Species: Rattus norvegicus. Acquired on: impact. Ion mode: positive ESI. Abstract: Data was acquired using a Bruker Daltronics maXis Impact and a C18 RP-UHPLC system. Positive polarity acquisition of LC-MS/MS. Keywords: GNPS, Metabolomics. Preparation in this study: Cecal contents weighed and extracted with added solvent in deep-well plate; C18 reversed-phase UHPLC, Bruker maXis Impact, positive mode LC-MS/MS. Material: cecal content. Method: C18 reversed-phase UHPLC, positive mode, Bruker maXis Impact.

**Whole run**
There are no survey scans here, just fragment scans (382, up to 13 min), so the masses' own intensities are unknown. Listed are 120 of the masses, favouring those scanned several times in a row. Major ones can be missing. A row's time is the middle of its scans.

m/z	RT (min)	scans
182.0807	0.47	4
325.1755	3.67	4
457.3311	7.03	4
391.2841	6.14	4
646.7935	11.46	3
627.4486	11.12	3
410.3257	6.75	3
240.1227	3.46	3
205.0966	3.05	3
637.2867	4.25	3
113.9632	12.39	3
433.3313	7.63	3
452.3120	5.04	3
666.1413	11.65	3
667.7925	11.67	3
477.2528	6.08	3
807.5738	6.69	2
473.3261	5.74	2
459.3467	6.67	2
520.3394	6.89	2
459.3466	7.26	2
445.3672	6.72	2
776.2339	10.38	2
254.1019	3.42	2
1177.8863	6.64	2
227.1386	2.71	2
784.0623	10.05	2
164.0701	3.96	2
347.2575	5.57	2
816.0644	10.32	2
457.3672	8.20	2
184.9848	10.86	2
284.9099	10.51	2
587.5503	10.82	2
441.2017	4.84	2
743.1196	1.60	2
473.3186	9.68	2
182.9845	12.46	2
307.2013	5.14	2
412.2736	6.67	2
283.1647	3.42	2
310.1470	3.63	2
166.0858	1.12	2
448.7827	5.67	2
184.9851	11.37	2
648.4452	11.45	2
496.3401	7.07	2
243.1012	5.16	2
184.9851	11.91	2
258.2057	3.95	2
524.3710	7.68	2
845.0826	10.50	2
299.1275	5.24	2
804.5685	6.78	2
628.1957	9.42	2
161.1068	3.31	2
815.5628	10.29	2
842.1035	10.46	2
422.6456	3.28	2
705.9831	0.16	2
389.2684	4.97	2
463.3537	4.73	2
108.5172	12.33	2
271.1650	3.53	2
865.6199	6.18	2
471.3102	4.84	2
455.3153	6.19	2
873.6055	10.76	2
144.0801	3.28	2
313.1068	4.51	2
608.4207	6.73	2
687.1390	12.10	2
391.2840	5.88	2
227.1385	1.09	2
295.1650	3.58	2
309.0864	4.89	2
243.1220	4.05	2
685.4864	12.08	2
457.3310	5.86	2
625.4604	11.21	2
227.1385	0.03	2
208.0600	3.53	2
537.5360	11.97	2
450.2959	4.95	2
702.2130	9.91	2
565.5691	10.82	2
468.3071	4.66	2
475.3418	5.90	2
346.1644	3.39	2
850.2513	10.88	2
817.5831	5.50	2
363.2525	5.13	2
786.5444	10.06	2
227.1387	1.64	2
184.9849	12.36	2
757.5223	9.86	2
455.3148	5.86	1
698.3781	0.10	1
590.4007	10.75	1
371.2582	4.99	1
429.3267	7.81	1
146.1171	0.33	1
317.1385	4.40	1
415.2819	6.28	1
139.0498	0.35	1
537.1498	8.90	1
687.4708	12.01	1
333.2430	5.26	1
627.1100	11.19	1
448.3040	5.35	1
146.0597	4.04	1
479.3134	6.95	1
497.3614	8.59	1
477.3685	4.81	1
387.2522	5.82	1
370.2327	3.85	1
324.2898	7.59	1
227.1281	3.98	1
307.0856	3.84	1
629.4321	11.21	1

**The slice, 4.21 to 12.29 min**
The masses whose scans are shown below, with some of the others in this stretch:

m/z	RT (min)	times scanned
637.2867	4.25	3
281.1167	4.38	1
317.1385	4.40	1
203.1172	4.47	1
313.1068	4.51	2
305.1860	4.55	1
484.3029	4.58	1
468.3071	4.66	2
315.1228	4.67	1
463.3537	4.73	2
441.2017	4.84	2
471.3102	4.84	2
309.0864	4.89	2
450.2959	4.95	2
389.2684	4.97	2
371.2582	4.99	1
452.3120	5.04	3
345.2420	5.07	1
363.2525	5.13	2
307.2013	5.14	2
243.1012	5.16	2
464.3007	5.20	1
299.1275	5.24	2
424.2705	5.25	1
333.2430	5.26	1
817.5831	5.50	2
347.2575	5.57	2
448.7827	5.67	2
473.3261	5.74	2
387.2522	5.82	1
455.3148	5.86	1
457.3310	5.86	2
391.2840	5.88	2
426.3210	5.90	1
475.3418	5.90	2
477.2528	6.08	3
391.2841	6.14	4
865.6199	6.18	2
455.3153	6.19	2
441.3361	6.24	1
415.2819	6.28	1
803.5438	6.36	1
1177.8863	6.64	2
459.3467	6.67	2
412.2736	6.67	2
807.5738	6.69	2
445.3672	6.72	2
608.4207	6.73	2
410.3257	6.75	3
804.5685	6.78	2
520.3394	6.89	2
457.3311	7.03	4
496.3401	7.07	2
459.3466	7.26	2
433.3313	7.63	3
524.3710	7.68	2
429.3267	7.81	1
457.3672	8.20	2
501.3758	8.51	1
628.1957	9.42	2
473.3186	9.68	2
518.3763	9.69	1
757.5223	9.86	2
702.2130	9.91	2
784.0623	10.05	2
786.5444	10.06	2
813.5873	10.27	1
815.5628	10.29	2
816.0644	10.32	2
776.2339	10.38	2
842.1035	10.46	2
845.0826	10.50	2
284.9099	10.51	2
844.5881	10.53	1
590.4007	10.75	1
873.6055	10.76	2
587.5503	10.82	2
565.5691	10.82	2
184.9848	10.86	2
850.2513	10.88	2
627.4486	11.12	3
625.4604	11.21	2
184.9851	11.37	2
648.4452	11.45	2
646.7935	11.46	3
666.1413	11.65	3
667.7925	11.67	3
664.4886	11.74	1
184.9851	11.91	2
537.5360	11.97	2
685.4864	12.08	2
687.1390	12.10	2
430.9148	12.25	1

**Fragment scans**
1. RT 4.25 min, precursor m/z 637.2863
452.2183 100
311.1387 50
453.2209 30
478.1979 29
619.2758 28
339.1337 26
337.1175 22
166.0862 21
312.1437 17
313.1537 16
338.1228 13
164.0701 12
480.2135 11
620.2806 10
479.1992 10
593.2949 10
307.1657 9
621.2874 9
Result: Likely formula C33H40N4O9 ([M+H]+, ion C33H41N4O9+). Confidence 0.94.
Ranked candidates for C33H40N4O9 [M+H]+: CC1=C(CCC(=O)O)C(=Cc2[nH]c(CC3NC(=O)C(C(O)CO)=C3C)c(C)c2CCC(=O)O)N=C1C=C1NC(=O)C(C)=C1CCO (in silico) (0.06); Cc1c(C=O)[nH]c(Cc2[nH]c3c(c2C)C(=O)C(C(=O)O)C3c2[nH]c(CC3NC(=O)C(CO)C3C)c(C)c2CCC(=O)O)c1CCO (in silico) (0.04); other (0.90)
Peaks: 619.2758 C33H39N4O8+; 593.2949 C32H41N4O7+; 339.1337 C19H19N2O4+; 338.1228 C16H20NO7+; 337.1175 C19H17N2O4+; 313.1537 C18H21N2O3+; 311.1387 C18H19N2O3+; 307.1657 C16H23N2O4+; 166.0862 C9H12NO2+; 164.0701 C9H10NO2+

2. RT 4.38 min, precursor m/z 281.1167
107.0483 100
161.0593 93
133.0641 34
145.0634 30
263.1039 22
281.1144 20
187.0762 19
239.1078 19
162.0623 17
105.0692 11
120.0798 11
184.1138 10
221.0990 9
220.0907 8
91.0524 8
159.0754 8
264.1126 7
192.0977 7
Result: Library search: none. No formula scored well. Small ions: 159.0754 C6H11N2O3+, 120.0798 C8H10N+, 105.0692 C8H9+.

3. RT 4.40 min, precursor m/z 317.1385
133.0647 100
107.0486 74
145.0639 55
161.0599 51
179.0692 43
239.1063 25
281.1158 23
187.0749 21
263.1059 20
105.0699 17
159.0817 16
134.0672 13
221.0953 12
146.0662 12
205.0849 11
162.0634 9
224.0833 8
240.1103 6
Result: The ion is C18H21O5+. Confidence 0.99.
Peaks: 281.1158 C18H17O3+; 263.1059 C18H15O2+; 239.1063 C16H15O2+; 221.0953 C16H13O+; 205.0849 C12H13O3+; 187.0749 C12H11O2+; 179.0692 C10H11O3+; 161.0599 C10H9O2+; 145.0639 C10H9O+; 133.0647 C9H9O+; 107.0486 C7H7O+; 105.0699 C8H9+

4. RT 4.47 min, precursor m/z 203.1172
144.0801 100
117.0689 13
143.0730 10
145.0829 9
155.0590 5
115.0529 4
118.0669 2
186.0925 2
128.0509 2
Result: [M+H]+ of N-Acetyltryptamine (C12H14N2O); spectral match. [nH]1cc(CCNC(C)=O)c2ccccc12.
Peaks: 155.0590 C10H7N2+; 144.0801 C10H10N+ (piece *CCc1c[nH]c2ccccc12); 143.0730 C10H9N+•; 117.0689 C9H9+; 115.0529 C9H7+

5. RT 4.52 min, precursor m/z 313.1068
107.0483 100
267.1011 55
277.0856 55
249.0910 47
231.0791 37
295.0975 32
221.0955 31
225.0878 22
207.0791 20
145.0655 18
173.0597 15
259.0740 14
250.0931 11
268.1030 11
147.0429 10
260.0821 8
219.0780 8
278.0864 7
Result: Likely formula C18H16O5 ([M+H]+, ion C18H17O5+). Confidence 0.91.
Peaks: 277.0856 C18H13O3+; 267.1011 C17H15O3+; 259.0740 C18H11O2+; 249.0910 C17H13O2+; 231.0791 C17H11O+; 221.0955 C16H13O+; 207.0791 C15H11O+; 173.0597 C11H9O2+; 147.0429 C9H7O2+; 107.0483 C7H7O+

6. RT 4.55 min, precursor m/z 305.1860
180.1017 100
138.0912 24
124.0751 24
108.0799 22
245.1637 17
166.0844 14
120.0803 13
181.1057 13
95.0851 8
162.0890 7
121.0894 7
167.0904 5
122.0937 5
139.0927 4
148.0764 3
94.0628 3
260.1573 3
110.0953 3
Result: The ion is C17H25N2O3+. Confidence 0.98.
Peaks: 245.1637 C15H21N2O+; 180.1017 C10H14NO2+; 138.0912 C8H12NO+; 124.0751 C7H10NO+; 120.0803 C8H10N+; 108.0799 C7H10N+; 95.0851 C7H11+

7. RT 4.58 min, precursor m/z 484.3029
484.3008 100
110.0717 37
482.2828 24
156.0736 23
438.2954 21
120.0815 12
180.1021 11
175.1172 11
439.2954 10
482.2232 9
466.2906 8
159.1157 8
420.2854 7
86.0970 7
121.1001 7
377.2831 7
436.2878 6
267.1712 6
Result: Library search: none. No formula scored well. Mass differences fit H2O to 466.2906, CH2O2 to 438.2954, CH2O2 + H2O to 420.2854. Small ions: 159.1157 C12H15+, 121.1001 C9H13+, 86.0970 C5H12N+. Often a marker: 86.0970 (leucine or isoleucine immonium); isomers are possible.

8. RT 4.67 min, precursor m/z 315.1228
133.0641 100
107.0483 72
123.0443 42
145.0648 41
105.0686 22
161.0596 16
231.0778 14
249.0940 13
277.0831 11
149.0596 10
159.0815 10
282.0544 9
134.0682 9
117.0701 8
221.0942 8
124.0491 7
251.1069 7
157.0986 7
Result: Likely formula C18H18O5 ([M+H]+, ion C18H19O5+). Confidence 0.90.
Ranked candidates for C18H18O5 [M+H]+: 5-Hydroxyenterolactone, O=C1OCC(Cc2cccc(O)c2)C1Cc1cc(O)cc(O)c1 (0.21); 4'-Hydroxyenterolactone, O=C1OCC(Cc2ccc(O)c(O)c2)C1Cc1cccc(O)c1 (0.10); 4-Hydroxyenterolactone, O=C1OCC(Cc2cccc(O)c2)C1Cc1ccc(O)c(O)c1 (0.08); 2-Hydroxyenterolactone, O=C1OCC(Cc2cccc(O)c2)C1Cc1cccc(O)c1O (0.04); 6-Hydroxyenterolactone, O=C1OCC(Cc2cccc(O)c2)C1Cc1cc(O)ccc1O (0.04); other (0.53)
Peaks: 251.1069 C17H15O2+; 221.0942 C16H13O+; 161.0596 C10H9O2+; 149.0596 C9H9O2+; 145.0648 C10H9O+; 133.0641 C9H9O+; 123.0443 C7H7O2+; 117.0701 C9H9+; 107.0483 C7H7O+; 105.0686 C8H9+

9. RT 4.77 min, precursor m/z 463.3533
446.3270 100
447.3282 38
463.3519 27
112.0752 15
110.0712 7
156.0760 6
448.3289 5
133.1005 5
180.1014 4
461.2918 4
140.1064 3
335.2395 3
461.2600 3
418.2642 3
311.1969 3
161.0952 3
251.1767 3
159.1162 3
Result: Ion formula probably C27H47N2O4+. Confidence 0.82.
Peaks: 463.3519 precursor; 446.3270 C27H44NO4+; 133.1005 C10H13+; 112.0752 C6H10NO+

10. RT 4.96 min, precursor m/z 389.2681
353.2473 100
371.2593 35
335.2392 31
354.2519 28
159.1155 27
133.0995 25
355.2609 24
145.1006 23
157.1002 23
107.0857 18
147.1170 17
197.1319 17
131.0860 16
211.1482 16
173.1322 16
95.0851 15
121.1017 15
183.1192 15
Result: Level 2: 3alpha,6beta,7beta,12alpha-Tetrahydroxy-5beta-cholan-24-oic Acid | C24H40O6 | [M+H-2H2O]+ | CC(CCC(=O)O)C1CCC2C3C(O)C(O)C4CC(O)CCC4(C)C3CC(O)C12C.
Peaks: 353.2473 C24H33O2+; 211.1482 C16H19+; 197.1319 C15H17+; 173.1322 C13H17+; 159.1155 C12H15+; 157.1002 C12H13+; 147.1170 C11H15+; 145.1006 C11H13+; 131.0860 C10H11+; 121.1017 C9H13+; 107.0857 C8H11+; 95.0851 C7H11+

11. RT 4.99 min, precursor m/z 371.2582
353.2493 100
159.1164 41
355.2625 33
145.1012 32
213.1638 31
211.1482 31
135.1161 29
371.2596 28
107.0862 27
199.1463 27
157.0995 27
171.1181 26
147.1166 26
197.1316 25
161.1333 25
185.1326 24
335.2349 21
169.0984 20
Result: Likely formula C24H38O5 ([M+H-2H2O]+, ion C24H35O3+). Confidence 0.76.
Ranked candidates for C24H38O5 [M+H-2H2O]+: CC(CCC(=O)O)C1CCC2C3C(=CC(O)C12C)C1(C)CCC(O)CC1CC3O (0.12); CC(CCC(=O)O)C1CCC2C3C(=O)C(O)C4CC(O)CCC4(C)C3CCC12C (0.10); CC(CCC(=O)O)C1CCC2C3C(O)C=C4CC(O)CCC4(C)C3C(O)CC12C (0.03); other (0.75)
Peaks: 371.2596 precursor; 335.2349 C24H31O+; 213.1638 C16H21+; 211.1482 C16H19+; 199.1463 C15H19+; 197.1316 C15H17+; 185.1326 C14H17+; 159.1164 C12H15+; 147.1166 C11H15+; 145.1012 C11H13+; 135.1161 C10H15+

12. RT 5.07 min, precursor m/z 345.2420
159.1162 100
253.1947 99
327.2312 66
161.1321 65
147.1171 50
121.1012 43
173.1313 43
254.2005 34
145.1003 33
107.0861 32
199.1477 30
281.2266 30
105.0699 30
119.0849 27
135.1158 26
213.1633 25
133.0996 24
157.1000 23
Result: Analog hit: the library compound | CC(CCC(=O)O)C1CCC2C3C(O)C(C)C4CC(O)CCC4(C)C3CC(O)C12C | [M+H-2H2O]+ | delta -42.0470 | -C3H6. Ion formula C22H33O3+. The formula is firmer than the structure.
Peaks: 327.2312 C22H31O2+; 213.1633 C16H21+; 199.1477 C15H19+; 173.1313 C13H17+; 161.1321 C12H17+; 159.1162 C12H15+; 157.1000 C12H13+; 147.1171 C11H15+; 145.1003 C11H13+; 135.1158 C10H15+; 121.1012 C9H13+; 119.0849 C9H11+; 107.0861 C8H11+; 105.0699 C8H9+

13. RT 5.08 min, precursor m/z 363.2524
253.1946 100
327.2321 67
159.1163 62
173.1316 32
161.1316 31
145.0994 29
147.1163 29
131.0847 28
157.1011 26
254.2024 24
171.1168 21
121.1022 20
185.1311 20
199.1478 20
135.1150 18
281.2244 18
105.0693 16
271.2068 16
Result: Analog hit: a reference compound | CC(C=CC(=O)O)C1CCC2C3C(O)CC4CC(O)CCC4(C)C3CCC12C | [M+H]+ | delta -28.0313 | -C2H4. Ion C22H35O4+, neutral C22H34O4. The formula is firmer than the structure.
Peaks: 327.2321 C22H31O2+; 254.2024 C19H26+•; 253.1946 C19H25+; 199.1478 C15H19+; 185.1311 C14H17+; 173.1316 C13H17+; 171.1168 C13H15+; 161.1316 C12H17+; 159.1163 C12H15+; 157.1011 C12H13+; 147.1163 C11H15+; 131.0847 C10H11+; 105.0693 C8H9+

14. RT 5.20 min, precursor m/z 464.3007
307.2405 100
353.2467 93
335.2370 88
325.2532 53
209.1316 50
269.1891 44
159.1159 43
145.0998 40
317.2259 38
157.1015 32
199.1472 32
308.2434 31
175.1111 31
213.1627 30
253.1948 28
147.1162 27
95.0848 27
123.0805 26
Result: The ion is C26H42NO6+. Confidence 1.00. Class: Steroids and steroid derivatives.
Peaks: 353.2467 C24H33O2+; 335.2370 C24H31O+; 325.2532 C23H33O+; 317.2259 C24H29+; 307.2405 C23H31+; 269.1891 C19H25O+; 253.1948 C19H25+; 213.1627 C16H21+; 209.1316 C16H17+; 199.1472 C15H19+; 175.1111 C12H15O+; 159.1159 C12H15+; 157.1015 C12H13+; 147.1162 C11H15+; 145.0998 C11H13+; 123.0805 C8H11O+; 95.0848 C7H11+

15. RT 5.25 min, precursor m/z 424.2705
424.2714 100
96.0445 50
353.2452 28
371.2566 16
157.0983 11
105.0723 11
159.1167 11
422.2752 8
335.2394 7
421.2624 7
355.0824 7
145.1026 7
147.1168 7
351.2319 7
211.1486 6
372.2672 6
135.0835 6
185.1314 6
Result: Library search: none. No formula scored well. Small ions: 159.1167 C12H15+, 147.1168 C11H15+, 96.0445 C5H6NO+.

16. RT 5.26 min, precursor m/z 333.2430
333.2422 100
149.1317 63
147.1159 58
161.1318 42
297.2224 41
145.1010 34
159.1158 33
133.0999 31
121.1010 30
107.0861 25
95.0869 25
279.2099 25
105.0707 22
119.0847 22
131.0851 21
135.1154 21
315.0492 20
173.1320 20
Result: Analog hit: a known compound | CC(CCC(=O)O)C1CCC2C3C(O)CC4CC(=O)CCC4(C)C3CCC12C | [M+H]+ | delta -58.0419 | -C3H6O. Likely C21H32O3, observed as [M+H]+. The scaffold is a hypothesis.
Peaks: 333.2422 precursor; 279.2099 C21H27+; 173.1320 C13H17+; 161.1318 C12H17+; 159.1158 C12H15+; 149.1317 C11H17+; 147.1159 C11H15+; 145.1010 C11H13+; 135.1154 C10H15+; 133.0999 C10H13+; 131.0851 C10H11+; 121.1010 C9H13+; 119.0847 C9H11+; 107.0861 C8H11+

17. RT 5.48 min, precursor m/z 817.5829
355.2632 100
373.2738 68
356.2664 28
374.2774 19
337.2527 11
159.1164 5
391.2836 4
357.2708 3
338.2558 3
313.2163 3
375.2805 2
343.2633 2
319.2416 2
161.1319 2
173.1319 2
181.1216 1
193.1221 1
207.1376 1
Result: The ion is C48H81O10+. Confidence 1.00. Class: Steroids and steroid derivatives.
Peaks: 391.2836 C24H39O4+; 373.2738 C24H37O3+; 355.2632 C24H35O2+; 337.2527 C24H33O+; 159.1164 C12H15+

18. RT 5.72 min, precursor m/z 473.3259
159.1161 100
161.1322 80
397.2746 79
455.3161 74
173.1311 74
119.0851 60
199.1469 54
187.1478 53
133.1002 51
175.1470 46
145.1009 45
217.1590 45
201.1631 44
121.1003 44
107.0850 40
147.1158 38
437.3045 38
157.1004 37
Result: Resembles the [M+H]+ spectrum of ilexgeninA (CC1CCC2(C(=O)O)CCC3(C)C(=CCC4C5(C)CCC(O)C(C)(C(=O)O)C5CCC43C)C2C1(C)O, m/z 503.3367); the precursor differs by -CH2O. Formula C29H44O5, [M+H]+. The scaffold is a hypothesis.
Peaks: 455.3161 C29H43O4+; 437.3045 C29H41O3+; 217.1590 C15H21O+; 201.1631 C15H21+; 199.1469 C15H19+; 187.1478 C14H19+; 175.1470 C13H19+; 173.1311 C13H17+; 161.1322 C12H17+; 159.1161 C12H15+; 157.1004 C12H13+; 147.1158 C11H15+; 145.1009 C11H13+; 133.1002 C10H13+; 121.1003 C9H13+; 119.0851 C9H11+; 107.0850 C8H11+

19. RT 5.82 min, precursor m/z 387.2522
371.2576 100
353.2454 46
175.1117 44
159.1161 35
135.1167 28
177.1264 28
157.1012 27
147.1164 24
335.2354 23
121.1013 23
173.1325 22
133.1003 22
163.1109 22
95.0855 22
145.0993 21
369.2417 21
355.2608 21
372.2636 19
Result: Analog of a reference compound (CC(CCC(=O)O)C1CCC2C3CC(=O)C4CC(=O)CCC4(C)C3CCC12C); mass difference -2.0157, -H2. So [M+H]+ of C24H34O4. The link is tentative.
Peaks: 369.2417 C24H33O3+; 177.1264 C12H17O+; 175.1117 C12H15O+; 173.1325 C13H17+; 163.1109 C11H15O+; 159.1161 C12H15+; 157.1012 C12H13+; 147.1164 C11H15+; 135.1167 C10H15+; 133.1003 C10H13+; 121.1013 C9H13+; 95.0855 C7H11+

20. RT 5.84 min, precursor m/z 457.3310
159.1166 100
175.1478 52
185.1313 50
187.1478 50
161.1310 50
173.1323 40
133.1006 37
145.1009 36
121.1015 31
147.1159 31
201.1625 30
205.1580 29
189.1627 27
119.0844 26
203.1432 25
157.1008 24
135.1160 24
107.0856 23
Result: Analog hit: Dumortierigenin | CC1(C)CC(O)C23CC(OC2=O)C2(C)C(=CCC4C5(C)CCC(O)C(C)(C)C5CCC42C)C3C1 | [M+H]+ | delta -14.0157 | -CH2. That gives C29H44O4 ([M+H]+). Most simply one CH2 fewer (demethylated form or lower homolog), position undetermined. The scaffold is a hypothesis.
Peaks: 203.1432 C14H19O+; 201.1625 C15H21+; 189.1627 C14H21+; 187.1478 C14H19+; 185.1313 C14H17+; 175.1478 C13H19+; 173.1323 C13H17+; 161.1310 C12H17+; 159.1166 C12H15+; 157.1008 C12H13+; 147.1159 C11H15+; 145.1009 C11H13+; 135.1160 C10H15+; 133.1006 C10H13+; 121.1015 C9H13+; 119.0844 C9H11+; 107.0856 C8H11+

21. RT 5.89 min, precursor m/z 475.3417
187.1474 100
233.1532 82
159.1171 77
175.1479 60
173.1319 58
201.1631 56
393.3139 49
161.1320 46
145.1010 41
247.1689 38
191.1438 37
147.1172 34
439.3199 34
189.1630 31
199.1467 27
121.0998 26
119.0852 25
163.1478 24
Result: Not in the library, but it fragments like ilexgeninA (CC1CCC2(C(=O)O)CCC3(C)C(=CCC4C5(C)CCC(O)C(C)(C(=O)O)C5CCC43C)C2C1(C)O) offset by -27.9949 = -CO. Formula C29H46O5, [M+H]+. The link is tentative.
Peaks: 439.3199 C29H43O3+; 393.3139 C28H41O+; 247.1689 C16H23O2+; 201.1631 C15H21+; 199.1467 C15H19+; 189.1630 C14H21+; 187.1474 C14H19+; 175.1479 C13H19+; 173.1319 C13H17+; 163.1478 C12H19+; 161.1320 C12H17+; 159.1171 C12H15+; 147.1172 C11H15+; 145.1010 C11H13+; 121.0998 C9H13+; 119.0852 C9H11+

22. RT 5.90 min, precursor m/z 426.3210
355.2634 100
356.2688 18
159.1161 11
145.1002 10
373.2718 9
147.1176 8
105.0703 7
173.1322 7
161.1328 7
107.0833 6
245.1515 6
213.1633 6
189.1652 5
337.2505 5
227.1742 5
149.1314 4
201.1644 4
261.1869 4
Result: Formula C24H40O5, ion [M+NH4]+. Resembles cholic acid (CC(CCC(=O)O)C1CCC2C3C(O)CC4CC(O)CCC4(C)C3CC(O)C12C) but not peak for peak; possibly an isomer.
Peaks: 373.2718 C24H37O3+; 355.2634 C24H35O2+; 337.2505 C24H33O+; 213.1633 C16H21+; 173.1322 C13H17+; 161.1328 C12H17+; 159.1161 C12H15+; 145.1002 C11H13+; 105.0703 C8H9+

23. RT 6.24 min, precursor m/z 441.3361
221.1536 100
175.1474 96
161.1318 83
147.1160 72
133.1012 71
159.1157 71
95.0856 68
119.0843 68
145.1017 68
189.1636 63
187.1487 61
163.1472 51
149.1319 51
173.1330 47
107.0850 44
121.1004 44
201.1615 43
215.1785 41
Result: Level 3: related to the [M+H-H2O]+ ion of 24-oxocholesterol (LMST01010133), CC(C)C(=O)CCC(C)C1CCC2C3CC=C4CC(O)CCC4(C)C3CCC12C, with +C2H2O2 (+58.0055 Da). Ion formula C29H45O3+. The formula is firmer than the structure.
Peaks: 221.1536 C14H21O2+; 215.1785 C16H23+; 189.1636 C14H21+; 175.1474 C13H19+; 163.1472 C12H19+; 161.1318 C12H17+; 159.1157 C12H15+; 149.1319 C11H17+; 147.1160 C11H15+; 133.1012 C10H13+; 121.1004 C9H13+; 119.0843 C9H11+; 107.0850 C8H11+; 95.0856 C7H11+

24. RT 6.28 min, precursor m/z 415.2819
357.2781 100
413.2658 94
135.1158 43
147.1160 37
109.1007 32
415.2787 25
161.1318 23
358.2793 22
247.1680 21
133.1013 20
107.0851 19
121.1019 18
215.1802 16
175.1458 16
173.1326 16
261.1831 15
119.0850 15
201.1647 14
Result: [M+Na]+ of C24H40O4: Deoxycholic acid, CC(CCC(=O)O)C1CCC2C3CCC4CC(O)CCC4(C)C3CC(O)C12C, or an isomer much like it. Confidence 0.93.
Ranked candidates for C24H40O4 [M+Na]+: Deoxycholic acid, CC(CCC(=O)O)C1CCC2C3CCC4CC(O)CCC4(C)C3CC(O)C12C (0.45); CC(CCC(=O)O)C1CCC2C3CCC4CC(O)CCC4(C)C3C(O)CC12C (0.06); ChenoDeoxyCholic acid, CC(CCC(=O)O)C1CCC2C3C(O)CC4CC(O)CCC4(C)C3CCC12C (0.05); CC(CCC(=O)O)C1CC(O)C2C3CCC4CC(O)CCC4(C)C3CCC12C (0.03); Avideoxycholic acid, CC(CCC(=O)O)C1C(O)CC2C3CCC4CC(O)CCC4(C)C3CCC21C (0.03); other (0.38)
Peaks: 415.2787 precursor; 357.2781 C24H37O2+; 247.1680 C16H23O2+; 173.1326 C13H17+; 161.1318 C12H17+; 147.1160 C11H15+; 135.1158 C10H15+; 133.1013 C10H13+; 119.0850 C9H11+; 109.1007 C8H13+; 107.0851 C8H11+

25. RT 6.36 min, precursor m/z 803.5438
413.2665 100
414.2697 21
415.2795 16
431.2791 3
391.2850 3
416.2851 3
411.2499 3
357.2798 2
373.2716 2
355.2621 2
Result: The ion is C48H76NaO8+. Confidence 1.00.
Peaks: 415.2795 C24H40NaO4+

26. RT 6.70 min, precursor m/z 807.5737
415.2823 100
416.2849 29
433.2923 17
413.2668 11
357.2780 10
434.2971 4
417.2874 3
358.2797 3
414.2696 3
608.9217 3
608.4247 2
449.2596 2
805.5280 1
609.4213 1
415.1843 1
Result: The ion is C48H80NaO8+. Confidence 1.00.
Peaks: 357.2780 C24H37O2+

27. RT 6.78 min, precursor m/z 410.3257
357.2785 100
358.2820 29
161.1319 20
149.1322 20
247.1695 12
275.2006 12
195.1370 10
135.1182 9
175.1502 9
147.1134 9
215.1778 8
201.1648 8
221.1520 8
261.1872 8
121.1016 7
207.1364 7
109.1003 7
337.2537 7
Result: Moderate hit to Deoxycholic acid, C1CC2C3CCC4CC(O)CCC4(C)C3CC(O)C2(C)C1C(C)CCC(=O)O; C24H40O4 as [M+NH4]+. The formula is firmer than the structure. Alternative with the same formula: ChenoDeoxyCholic acid (CC(CCC(=O)O)C1CCC2C3C(O)CC4CC(O)CCC4(C)C3CCC12C).
Peaks: 357.2785 C24H37O2+; 221.1520 C14H21O2+; 215.1778 C16H23+; 195.1370 C12H19O2+; 161.1319 C12H17+; 149.1322 C11H17+; 121.1016 C9H13+; 109.1003 C8H13+

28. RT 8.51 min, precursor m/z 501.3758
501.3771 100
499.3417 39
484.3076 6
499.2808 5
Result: Ion formula probably C26H54NaO7+. This ion alone may not settle the call.

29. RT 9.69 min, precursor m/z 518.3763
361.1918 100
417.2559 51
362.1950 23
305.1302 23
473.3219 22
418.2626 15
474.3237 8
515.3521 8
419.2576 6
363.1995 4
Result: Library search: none. Tentative formulas, best first: C38H48N+ 0.13.

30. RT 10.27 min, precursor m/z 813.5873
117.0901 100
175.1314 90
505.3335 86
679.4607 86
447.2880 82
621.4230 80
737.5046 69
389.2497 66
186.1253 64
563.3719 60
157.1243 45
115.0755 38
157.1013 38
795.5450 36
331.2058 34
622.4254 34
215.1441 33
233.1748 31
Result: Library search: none. No formula scored well. Small ions: 157.1013 C12H13+, 115.0755 C6H11O2+.

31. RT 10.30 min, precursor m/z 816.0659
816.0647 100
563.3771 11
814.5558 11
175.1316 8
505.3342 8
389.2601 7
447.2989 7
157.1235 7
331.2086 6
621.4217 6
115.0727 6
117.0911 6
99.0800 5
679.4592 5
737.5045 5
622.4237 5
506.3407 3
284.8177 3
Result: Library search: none. No formula scored well. Small ions: 117.0911 C6H13O2+.

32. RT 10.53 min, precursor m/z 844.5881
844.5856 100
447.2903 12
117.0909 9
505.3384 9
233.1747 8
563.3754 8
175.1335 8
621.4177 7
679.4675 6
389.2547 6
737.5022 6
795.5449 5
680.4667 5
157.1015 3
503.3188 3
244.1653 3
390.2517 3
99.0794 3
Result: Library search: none. No formula scored well. Small ions: 157.1015 C12H13+, 117.0909 C6H13O2+.

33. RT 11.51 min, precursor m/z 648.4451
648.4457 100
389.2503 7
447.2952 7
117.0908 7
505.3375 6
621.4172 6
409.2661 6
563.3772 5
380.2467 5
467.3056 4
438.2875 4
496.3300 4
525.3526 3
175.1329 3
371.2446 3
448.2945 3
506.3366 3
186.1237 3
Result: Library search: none. No formula scored well. Small ions: 117.0908 C6H13O2+.

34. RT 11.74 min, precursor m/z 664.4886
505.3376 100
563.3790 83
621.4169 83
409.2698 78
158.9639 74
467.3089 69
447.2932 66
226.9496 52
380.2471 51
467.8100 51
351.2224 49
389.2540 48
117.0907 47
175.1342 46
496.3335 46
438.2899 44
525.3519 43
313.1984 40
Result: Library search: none. No formula scored well. Small ions: 117.0907 C6H13O2+.

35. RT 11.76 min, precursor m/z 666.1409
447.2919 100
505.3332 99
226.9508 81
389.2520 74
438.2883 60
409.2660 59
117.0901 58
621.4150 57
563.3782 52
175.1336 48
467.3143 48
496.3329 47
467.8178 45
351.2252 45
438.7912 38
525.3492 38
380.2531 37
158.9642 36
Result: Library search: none. No formula scored well.

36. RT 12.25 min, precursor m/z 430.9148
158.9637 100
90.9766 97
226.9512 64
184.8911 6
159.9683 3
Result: Reads as salt cluster ion. Confidence 0.84.

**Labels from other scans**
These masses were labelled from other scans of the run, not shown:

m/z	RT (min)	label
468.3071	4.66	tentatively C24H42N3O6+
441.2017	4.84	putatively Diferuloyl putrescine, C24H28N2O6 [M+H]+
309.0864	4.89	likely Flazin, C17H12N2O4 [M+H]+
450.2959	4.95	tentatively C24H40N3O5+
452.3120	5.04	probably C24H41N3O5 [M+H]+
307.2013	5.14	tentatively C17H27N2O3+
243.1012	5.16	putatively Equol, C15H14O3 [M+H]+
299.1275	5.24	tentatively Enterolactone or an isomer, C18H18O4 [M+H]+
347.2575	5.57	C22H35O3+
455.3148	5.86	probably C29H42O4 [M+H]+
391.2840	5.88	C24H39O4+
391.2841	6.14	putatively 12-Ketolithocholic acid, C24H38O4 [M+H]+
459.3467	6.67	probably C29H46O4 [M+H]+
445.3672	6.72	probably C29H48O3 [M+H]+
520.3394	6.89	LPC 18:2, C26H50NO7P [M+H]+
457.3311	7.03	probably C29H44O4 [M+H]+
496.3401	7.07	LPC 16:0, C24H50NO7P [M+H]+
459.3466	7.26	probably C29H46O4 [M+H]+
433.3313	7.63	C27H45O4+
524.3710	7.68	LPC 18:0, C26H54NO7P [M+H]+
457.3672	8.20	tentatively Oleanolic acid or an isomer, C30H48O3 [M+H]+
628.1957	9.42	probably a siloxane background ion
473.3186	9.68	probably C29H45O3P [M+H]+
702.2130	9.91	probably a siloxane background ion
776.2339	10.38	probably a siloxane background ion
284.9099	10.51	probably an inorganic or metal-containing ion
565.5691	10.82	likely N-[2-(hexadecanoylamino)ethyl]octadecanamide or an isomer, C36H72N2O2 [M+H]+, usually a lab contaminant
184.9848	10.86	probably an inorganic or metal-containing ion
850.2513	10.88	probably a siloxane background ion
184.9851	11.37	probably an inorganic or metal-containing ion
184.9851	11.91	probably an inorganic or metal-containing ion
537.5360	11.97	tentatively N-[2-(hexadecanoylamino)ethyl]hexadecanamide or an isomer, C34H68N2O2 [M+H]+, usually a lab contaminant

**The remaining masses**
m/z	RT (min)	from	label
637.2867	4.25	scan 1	probably C33H40N4O9 [M+H]+
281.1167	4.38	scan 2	no label
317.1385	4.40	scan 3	C18H21O5+
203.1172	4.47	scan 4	putatively N-Acetyltryptamine, C12H14N2O [M+H]+
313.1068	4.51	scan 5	probably C18H16O5 [M+H]+
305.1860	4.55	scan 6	C17H25N2O3+
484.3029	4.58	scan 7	no label
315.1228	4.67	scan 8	probably C18H18O5 [M+H]+
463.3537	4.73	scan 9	tentatively C27H47N2O4+
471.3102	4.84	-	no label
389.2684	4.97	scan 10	putatively 3alpha,6beta,7beta,12alpha-Tetrahydroxy-5beta-cholan-24-oic Acid, C24H40O6 [M+H-2H2O]+
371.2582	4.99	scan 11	probably C24H38O5 [M+H-2H2O]+
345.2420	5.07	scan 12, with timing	probably [M+H-H2O]+ of the molecule that gives 363.2525 (C22H34O4)
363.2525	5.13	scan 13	probably C22H34O4 [M+H]+
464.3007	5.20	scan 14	C26H42NO6+
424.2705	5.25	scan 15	no label
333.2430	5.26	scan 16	probably C21H32O3 [M+H]+
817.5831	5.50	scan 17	C48H81O10+
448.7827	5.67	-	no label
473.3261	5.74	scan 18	probably C29H44O5 [M+H]+
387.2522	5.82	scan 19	probably C24H34O4 [M+H]+
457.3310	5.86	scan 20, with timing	probably [M+H-H2O]+ of the molecule that gives 475.3418 (C29H46O5)
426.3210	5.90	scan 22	tentatively cholic acid or an isomer, C24H40O5 [M+NH4]+
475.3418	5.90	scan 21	probably C29H46O5 [M+H]+
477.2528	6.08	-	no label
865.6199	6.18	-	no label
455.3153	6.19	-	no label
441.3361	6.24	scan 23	C29H45O3+
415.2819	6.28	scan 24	Deoxycholic acid or an isomer, C24H40O4 [M+Na]+
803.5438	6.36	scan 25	C48H76NaO8+
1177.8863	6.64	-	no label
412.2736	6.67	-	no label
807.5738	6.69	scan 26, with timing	probably [2M+Na]+ of the molecule that gives 410.3257 (tentatively Deoxycholic acid or an isomer)
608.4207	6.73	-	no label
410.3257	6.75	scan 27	tentatively Deoxycholic acid or an isomer, C24H40O4 [M+NH4]+
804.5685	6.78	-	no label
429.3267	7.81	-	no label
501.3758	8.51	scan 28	tentatively C26H54NaO7+
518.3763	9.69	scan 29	no label
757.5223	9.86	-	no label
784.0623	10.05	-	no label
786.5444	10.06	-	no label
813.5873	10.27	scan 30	no label
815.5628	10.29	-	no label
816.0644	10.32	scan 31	no label
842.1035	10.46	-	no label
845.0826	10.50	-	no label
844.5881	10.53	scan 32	no label
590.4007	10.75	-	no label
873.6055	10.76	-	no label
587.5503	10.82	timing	probably [M+Na]+ of the molecule that gives 565.5691 (likely N-[2-(hexadecanoylamino)ethyl]octadecanamide or an isomer), usually a lab contaminant
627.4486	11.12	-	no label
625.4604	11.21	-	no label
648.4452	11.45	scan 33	no label
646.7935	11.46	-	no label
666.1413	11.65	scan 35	no label
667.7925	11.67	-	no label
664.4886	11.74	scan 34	no label
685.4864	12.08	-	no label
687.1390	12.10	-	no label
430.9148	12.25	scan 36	probably a salt cluster ion

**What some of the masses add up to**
- At 5.13 min, 2 masses probably come from one molecule, C22H34O4: 363.2525 [M+H]+ and 345.2420 [M+H-H2O]+.
- At 5.90 min, 2 masses probably come from one molecule, C29H46O5: 475.3418 [M+H]+ and 457.3310 [M+H-H2O]+.
- At 6.75 min, 2 masses probably come from one molecule, tentatively Deoxycholic acid or an isomer (C24H40O4): 410.3257 [M+NH4]+ and 807.5738 [2M+Na]+.
- At 10.82 min, 2 masses probably come from one molecule, likely N-[2-(hexadecanoylamino)ethyl]octadecanamide or an isomer (C36H72N2O2), usually a lab contaminant: 565.5691 [M+H]+ and 587.5503 [M+Na]+.